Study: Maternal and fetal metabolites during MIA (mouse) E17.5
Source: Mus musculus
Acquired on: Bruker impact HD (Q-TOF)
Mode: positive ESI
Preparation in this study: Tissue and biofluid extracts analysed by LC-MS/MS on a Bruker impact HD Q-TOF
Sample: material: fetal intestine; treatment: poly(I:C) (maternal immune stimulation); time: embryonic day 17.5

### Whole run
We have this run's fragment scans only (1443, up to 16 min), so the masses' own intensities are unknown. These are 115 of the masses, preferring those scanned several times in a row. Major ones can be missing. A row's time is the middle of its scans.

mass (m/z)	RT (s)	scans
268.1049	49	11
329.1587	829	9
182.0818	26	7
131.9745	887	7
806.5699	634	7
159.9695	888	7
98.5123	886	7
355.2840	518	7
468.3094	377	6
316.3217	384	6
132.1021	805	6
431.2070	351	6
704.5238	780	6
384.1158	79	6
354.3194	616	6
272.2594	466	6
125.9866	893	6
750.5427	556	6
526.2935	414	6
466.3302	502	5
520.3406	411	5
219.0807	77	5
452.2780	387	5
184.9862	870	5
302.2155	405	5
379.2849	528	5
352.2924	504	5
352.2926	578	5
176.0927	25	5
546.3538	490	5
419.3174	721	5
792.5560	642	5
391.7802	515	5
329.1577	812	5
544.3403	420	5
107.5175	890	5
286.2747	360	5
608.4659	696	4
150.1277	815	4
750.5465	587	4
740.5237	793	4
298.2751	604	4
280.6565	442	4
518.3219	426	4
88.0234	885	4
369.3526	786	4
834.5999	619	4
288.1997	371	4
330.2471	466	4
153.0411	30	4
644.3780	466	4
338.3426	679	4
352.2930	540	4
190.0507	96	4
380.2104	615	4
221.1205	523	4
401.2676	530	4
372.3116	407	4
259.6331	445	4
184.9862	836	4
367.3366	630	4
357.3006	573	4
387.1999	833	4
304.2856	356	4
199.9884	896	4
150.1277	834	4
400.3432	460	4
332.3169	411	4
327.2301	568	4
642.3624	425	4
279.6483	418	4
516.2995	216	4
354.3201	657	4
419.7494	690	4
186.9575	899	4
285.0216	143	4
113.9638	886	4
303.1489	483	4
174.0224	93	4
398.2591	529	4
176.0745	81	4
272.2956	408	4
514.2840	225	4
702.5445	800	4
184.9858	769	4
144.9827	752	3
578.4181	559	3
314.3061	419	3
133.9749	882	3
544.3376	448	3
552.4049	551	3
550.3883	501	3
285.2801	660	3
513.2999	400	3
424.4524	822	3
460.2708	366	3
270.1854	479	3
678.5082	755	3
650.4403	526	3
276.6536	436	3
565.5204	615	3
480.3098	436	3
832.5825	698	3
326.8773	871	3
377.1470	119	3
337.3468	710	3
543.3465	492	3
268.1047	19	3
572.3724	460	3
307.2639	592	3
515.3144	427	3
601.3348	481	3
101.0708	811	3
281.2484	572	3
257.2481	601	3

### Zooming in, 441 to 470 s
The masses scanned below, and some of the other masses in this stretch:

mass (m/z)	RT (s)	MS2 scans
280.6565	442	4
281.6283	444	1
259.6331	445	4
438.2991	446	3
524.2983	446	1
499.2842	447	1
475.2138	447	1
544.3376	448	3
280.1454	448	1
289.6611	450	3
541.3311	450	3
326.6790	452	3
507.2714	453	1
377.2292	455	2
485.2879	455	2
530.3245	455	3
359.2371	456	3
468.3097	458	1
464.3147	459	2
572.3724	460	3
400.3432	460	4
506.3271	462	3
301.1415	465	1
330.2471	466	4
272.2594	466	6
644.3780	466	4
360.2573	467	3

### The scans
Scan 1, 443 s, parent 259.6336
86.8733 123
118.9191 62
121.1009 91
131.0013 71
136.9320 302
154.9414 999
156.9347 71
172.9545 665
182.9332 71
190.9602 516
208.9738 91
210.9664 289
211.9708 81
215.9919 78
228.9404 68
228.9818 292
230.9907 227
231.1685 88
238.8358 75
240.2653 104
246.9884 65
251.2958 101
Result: Likely inorganic or metal-containing ion.

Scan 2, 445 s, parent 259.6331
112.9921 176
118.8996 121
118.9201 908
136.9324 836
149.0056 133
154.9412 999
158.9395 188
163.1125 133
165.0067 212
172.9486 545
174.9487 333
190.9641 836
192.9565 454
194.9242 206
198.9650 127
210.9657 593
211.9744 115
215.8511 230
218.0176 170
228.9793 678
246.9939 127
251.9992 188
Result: Likely inorganic or metal-containing ion.

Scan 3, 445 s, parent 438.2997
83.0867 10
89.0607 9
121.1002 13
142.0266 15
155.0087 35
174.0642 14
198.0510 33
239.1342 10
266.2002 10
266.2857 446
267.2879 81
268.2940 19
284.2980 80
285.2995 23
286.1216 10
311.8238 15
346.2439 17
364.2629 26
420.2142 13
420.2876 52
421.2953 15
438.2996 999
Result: A weak lead: LPE O-16:1, C21H44NO6P, [M+H]+. This scan alone may not settle the call.
Peak formulas, by exact mass: 438.2996 C21H45NO6P+ (precursor) | 420.2876 C21H43NO5P+ (loss of H2O) | 364.2629 C18H39NO4P+ (loss of C3H6O2) | 266.2857 C18H36N+

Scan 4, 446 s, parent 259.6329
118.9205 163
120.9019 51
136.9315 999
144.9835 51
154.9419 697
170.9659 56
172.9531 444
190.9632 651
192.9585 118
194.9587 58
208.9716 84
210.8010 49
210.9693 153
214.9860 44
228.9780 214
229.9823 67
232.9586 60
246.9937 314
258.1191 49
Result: Likely inorganic or metal-containing ion.

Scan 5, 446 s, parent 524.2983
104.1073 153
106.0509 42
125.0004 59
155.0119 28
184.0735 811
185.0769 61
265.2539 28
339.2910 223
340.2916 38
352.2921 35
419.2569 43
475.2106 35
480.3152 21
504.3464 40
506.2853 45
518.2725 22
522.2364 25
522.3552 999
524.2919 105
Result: The ion is C24H47NO9P+.
Peak formulas, by exact mass: 419.2569 C21H40O6P+ | 339.2910 C21H39O3+ | 184.0735 C5H15NO4P+ | 125.0004 C2H6O4P+ | 106.0509 C3H8NO3+ | 104.1073 C5H14NO+

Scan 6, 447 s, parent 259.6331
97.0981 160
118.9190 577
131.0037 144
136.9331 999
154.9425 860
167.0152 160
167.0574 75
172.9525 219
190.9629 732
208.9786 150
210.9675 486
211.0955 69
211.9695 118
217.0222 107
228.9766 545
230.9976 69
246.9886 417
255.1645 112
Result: Likely inorganic or metal-containing ion.

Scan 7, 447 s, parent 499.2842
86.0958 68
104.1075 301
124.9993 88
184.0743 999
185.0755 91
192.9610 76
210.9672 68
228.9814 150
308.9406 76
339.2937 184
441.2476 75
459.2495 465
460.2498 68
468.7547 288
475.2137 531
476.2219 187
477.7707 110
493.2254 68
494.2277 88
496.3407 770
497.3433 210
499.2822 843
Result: Fragments with one fitting formula: 104.1075 C5H14NO+, 86.0958 C5H12N+. No formula scored well. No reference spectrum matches.

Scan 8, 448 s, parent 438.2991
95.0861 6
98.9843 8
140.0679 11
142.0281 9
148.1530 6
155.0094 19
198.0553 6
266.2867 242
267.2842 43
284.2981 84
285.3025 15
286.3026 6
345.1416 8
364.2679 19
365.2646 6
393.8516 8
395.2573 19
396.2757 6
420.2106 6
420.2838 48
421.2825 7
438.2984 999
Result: Ion formula probably C21H45NO6P+. This scan alone may not settle the call.

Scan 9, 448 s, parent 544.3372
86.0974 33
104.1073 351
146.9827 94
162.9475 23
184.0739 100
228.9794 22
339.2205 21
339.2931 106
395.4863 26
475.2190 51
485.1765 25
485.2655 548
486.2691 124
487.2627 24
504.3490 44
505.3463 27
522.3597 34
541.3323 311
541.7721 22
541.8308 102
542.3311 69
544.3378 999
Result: Ion C26H52NNaO7P+, likely [M+Na]+ of C26H52NO7P; structure open. Likely class: Glycerophospholipids.
Peak formulas, by exact mass: 485.2655 C23H43NaO7P+ (loss of C3H9N) | 339.2931 C24H37N+• | 146.9827 C2H5NaO4P+ | 104.1073 C5H14NO+ | 86.0974 C5H12N+

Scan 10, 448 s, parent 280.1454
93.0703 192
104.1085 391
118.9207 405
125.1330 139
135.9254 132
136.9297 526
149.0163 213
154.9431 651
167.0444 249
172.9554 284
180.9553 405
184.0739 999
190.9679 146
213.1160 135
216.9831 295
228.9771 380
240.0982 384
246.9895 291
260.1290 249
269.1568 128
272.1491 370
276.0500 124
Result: Fragments with one fitting formula: 125.1330 C9H17+, 93.0703 C7H9+. No formula scored well. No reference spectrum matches.

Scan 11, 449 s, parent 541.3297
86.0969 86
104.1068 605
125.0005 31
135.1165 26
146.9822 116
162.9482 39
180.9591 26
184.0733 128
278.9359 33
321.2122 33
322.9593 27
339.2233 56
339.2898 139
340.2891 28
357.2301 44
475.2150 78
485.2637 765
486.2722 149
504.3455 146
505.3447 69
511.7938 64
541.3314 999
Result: Fragments with one fitting formula: 104.1068 C5H14NO+, 86.0969 C5H12N+. No formula scored well. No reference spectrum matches.

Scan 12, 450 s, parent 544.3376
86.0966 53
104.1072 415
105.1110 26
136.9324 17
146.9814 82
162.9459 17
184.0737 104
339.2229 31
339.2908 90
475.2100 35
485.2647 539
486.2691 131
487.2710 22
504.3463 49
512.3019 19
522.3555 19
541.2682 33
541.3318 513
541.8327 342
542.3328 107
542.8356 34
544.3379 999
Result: Ion C26H52NNaO7P+, likely [M+Na]+ of C26H52NO7P; structure open.
Peak formulas, by exact mass: 544.3379 C26H52NNaO7P+ (precursor) | 485.2647 C23H43NaO7P+ (loss of C3H9N) | 339.2908 C21H39O3+ | 146.9814 C2H5NaO4P+ | 104.1072 C5H14NO+ | 86.0966 C5H12N+

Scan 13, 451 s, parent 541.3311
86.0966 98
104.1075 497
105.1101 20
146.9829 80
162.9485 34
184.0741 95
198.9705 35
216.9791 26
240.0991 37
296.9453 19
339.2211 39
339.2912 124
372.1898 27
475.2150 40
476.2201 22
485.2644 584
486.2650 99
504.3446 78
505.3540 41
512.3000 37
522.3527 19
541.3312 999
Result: Fragments with one fitting formula: 104.1075 C5H14NO+, 86.0966 C5H12N+. No formula scored well. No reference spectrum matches.

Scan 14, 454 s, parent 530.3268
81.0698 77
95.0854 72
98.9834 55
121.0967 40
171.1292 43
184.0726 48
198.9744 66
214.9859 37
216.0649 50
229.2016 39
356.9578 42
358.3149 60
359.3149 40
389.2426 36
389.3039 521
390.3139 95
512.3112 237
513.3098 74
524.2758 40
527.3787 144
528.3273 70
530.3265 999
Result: The ion is C27H49NO7P+. This scan alone may not settle the call.
Peak formulas, by exact mass: 530.3265 C27H49NO7P+ (precursor) | 390.3139 C21H45NO3P+ | 389.3039 C25H41O3+ | 359.3149 C21H43O4+ | 216.0649 C12H10NO3+ | 95.0854 C7H11+ | 81.0698 C6H9+

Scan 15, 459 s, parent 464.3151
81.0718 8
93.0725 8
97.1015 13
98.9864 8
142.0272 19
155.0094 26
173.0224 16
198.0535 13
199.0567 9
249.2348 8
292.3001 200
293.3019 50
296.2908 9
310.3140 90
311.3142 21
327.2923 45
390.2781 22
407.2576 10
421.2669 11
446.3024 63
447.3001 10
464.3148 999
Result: A weak lead: LPE O-18:2, C23H46NO6P, [M+H]+. This scan alone may not settle the call.
Peak formulas, by exact mass: 464.3148 C23H47NO6P+ (precursor) | 446.3024 C23H45NO5P+ (loss of H2O) | 407.2576 C20H40O6P+ (loss of C3H7N) | 390.2781 C20H41NO4P+ (loss of C3H6O2) | 292.3001 C20H38N+ | 198.0535 C5H13NO5P+ | 142.0272 C2H9NO4P+ | 97.1015 C7H13+

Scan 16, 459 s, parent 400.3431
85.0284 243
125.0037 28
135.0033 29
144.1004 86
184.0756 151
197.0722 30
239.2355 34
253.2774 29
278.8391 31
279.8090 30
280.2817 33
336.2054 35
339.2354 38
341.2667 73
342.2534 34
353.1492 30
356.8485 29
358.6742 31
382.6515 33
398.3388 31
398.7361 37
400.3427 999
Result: Fragments with one fitting formula: 85.0284 C4H5O2+. No formula scored well. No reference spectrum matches.

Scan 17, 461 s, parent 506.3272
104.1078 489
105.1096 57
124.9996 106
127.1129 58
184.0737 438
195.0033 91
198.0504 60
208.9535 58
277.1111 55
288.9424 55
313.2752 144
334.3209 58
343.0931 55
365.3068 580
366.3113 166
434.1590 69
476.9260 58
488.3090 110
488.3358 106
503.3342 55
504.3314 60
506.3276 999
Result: The ion is C25H49NO7P+. Likely class: Glycerophospholipids. This scan alone may not settle the call.
Peak formulas, by exact mass: 506.3276 C25H49NO7P+ (precursor) | 365.3068 C23H41O3+ | 313.2752 C19H37O3+ | 184.0737 C5H15NO4P+ | 127.1129 C8H15O+ | 124.9996 C2H6O4P+ | 104.1078 C5H14NO+

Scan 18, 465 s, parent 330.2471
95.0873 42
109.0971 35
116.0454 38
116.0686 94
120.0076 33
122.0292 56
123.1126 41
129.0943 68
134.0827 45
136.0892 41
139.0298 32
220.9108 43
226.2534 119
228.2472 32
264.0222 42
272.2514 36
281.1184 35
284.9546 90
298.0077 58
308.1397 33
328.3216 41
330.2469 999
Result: Ion formula probably C18H36NO2S+. This scan alone may not settle the call.

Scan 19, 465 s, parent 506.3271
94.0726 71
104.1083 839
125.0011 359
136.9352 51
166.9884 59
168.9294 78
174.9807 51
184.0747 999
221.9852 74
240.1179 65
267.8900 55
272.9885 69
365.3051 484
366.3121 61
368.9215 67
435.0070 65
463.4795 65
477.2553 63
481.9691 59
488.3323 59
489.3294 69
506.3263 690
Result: The ion is C25H49NO7P+. This scan alone may not settle the call.
Peak formulas, by exact mass: 506.3263 C25H49NO7P+ (precursor) | 366.3121 C19H45NO3P+ | 365.3051 C23H41O3+ | 184.0747 C5H15NO4P+ | 125.0011 C2H6O4P+

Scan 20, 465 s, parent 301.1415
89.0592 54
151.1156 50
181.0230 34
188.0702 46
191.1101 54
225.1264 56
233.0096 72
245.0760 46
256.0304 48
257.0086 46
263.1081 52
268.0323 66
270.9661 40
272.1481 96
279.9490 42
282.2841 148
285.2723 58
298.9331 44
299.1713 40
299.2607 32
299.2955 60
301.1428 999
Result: The ion is C16H22NaO4+. Another ion of the same compound would help confirm this.

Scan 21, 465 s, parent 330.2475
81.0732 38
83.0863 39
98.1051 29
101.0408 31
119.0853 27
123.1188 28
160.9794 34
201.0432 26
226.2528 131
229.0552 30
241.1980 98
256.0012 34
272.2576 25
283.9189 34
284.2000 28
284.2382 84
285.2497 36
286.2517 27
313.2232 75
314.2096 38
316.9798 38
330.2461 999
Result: Ion formula probably C18H36NO2S+. This scan alone may not settle the call.

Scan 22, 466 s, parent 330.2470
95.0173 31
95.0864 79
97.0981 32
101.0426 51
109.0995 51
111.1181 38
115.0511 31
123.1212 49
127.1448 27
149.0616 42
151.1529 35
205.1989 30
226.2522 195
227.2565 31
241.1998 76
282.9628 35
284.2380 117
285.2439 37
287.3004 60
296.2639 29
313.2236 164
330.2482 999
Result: Ion formula probably C18H36NO2S+. This scan alone may not settle the call.

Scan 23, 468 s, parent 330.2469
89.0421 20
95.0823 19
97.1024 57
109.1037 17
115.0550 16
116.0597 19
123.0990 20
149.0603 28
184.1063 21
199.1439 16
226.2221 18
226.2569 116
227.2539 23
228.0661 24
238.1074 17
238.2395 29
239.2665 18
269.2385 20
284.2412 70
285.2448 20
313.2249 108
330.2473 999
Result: Ion formula probably C18H36NO2S+. This scan alone may not settle the call.

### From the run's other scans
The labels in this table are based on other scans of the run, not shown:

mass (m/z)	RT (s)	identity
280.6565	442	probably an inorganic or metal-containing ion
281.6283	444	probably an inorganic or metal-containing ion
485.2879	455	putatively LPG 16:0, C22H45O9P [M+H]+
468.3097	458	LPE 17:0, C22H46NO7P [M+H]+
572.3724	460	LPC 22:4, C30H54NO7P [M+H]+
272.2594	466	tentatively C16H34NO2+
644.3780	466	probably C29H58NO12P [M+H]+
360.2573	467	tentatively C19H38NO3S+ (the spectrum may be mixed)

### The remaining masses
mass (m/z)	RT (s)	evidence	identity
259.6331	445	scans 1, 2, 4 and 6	probably an inorganic or metal-containing ion
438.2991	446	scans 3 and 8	tentatively LPE O-16:1, C21H44NO6P [M+H]+
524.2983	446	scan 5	C24H47NO9P+
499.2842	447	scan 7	unknown
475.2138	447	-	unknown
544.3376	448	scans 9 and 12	probably C26H52NO7P [M+Na]+
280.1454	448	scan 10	unknown
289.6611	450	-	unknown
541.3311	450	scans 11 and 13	unknown
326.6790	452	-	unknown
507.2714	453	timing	probably [M+Na]+ of the molecule that gives 485.2879 (putatively LPG 16:0)
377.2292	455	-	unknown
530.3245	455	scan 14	probably C27H49NO7P+
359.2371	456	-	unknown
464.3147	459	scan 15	tentatively LPE O-18:2, C23H46NO6P [M+H]+
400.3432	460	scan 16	unknown
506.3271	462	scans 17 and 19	probably C25H49NO7P+
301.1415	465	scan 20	probably C16H22NaO4+
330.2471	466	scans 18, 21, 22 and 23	tentatively C18H36NO2S+

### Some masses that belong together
- At 455 s, 2 masses probably come from one molecule, putatively LPG 16:0 (C22H45O9P): 485.2879 [M+H]+ and 507.2714 [M+Na]+.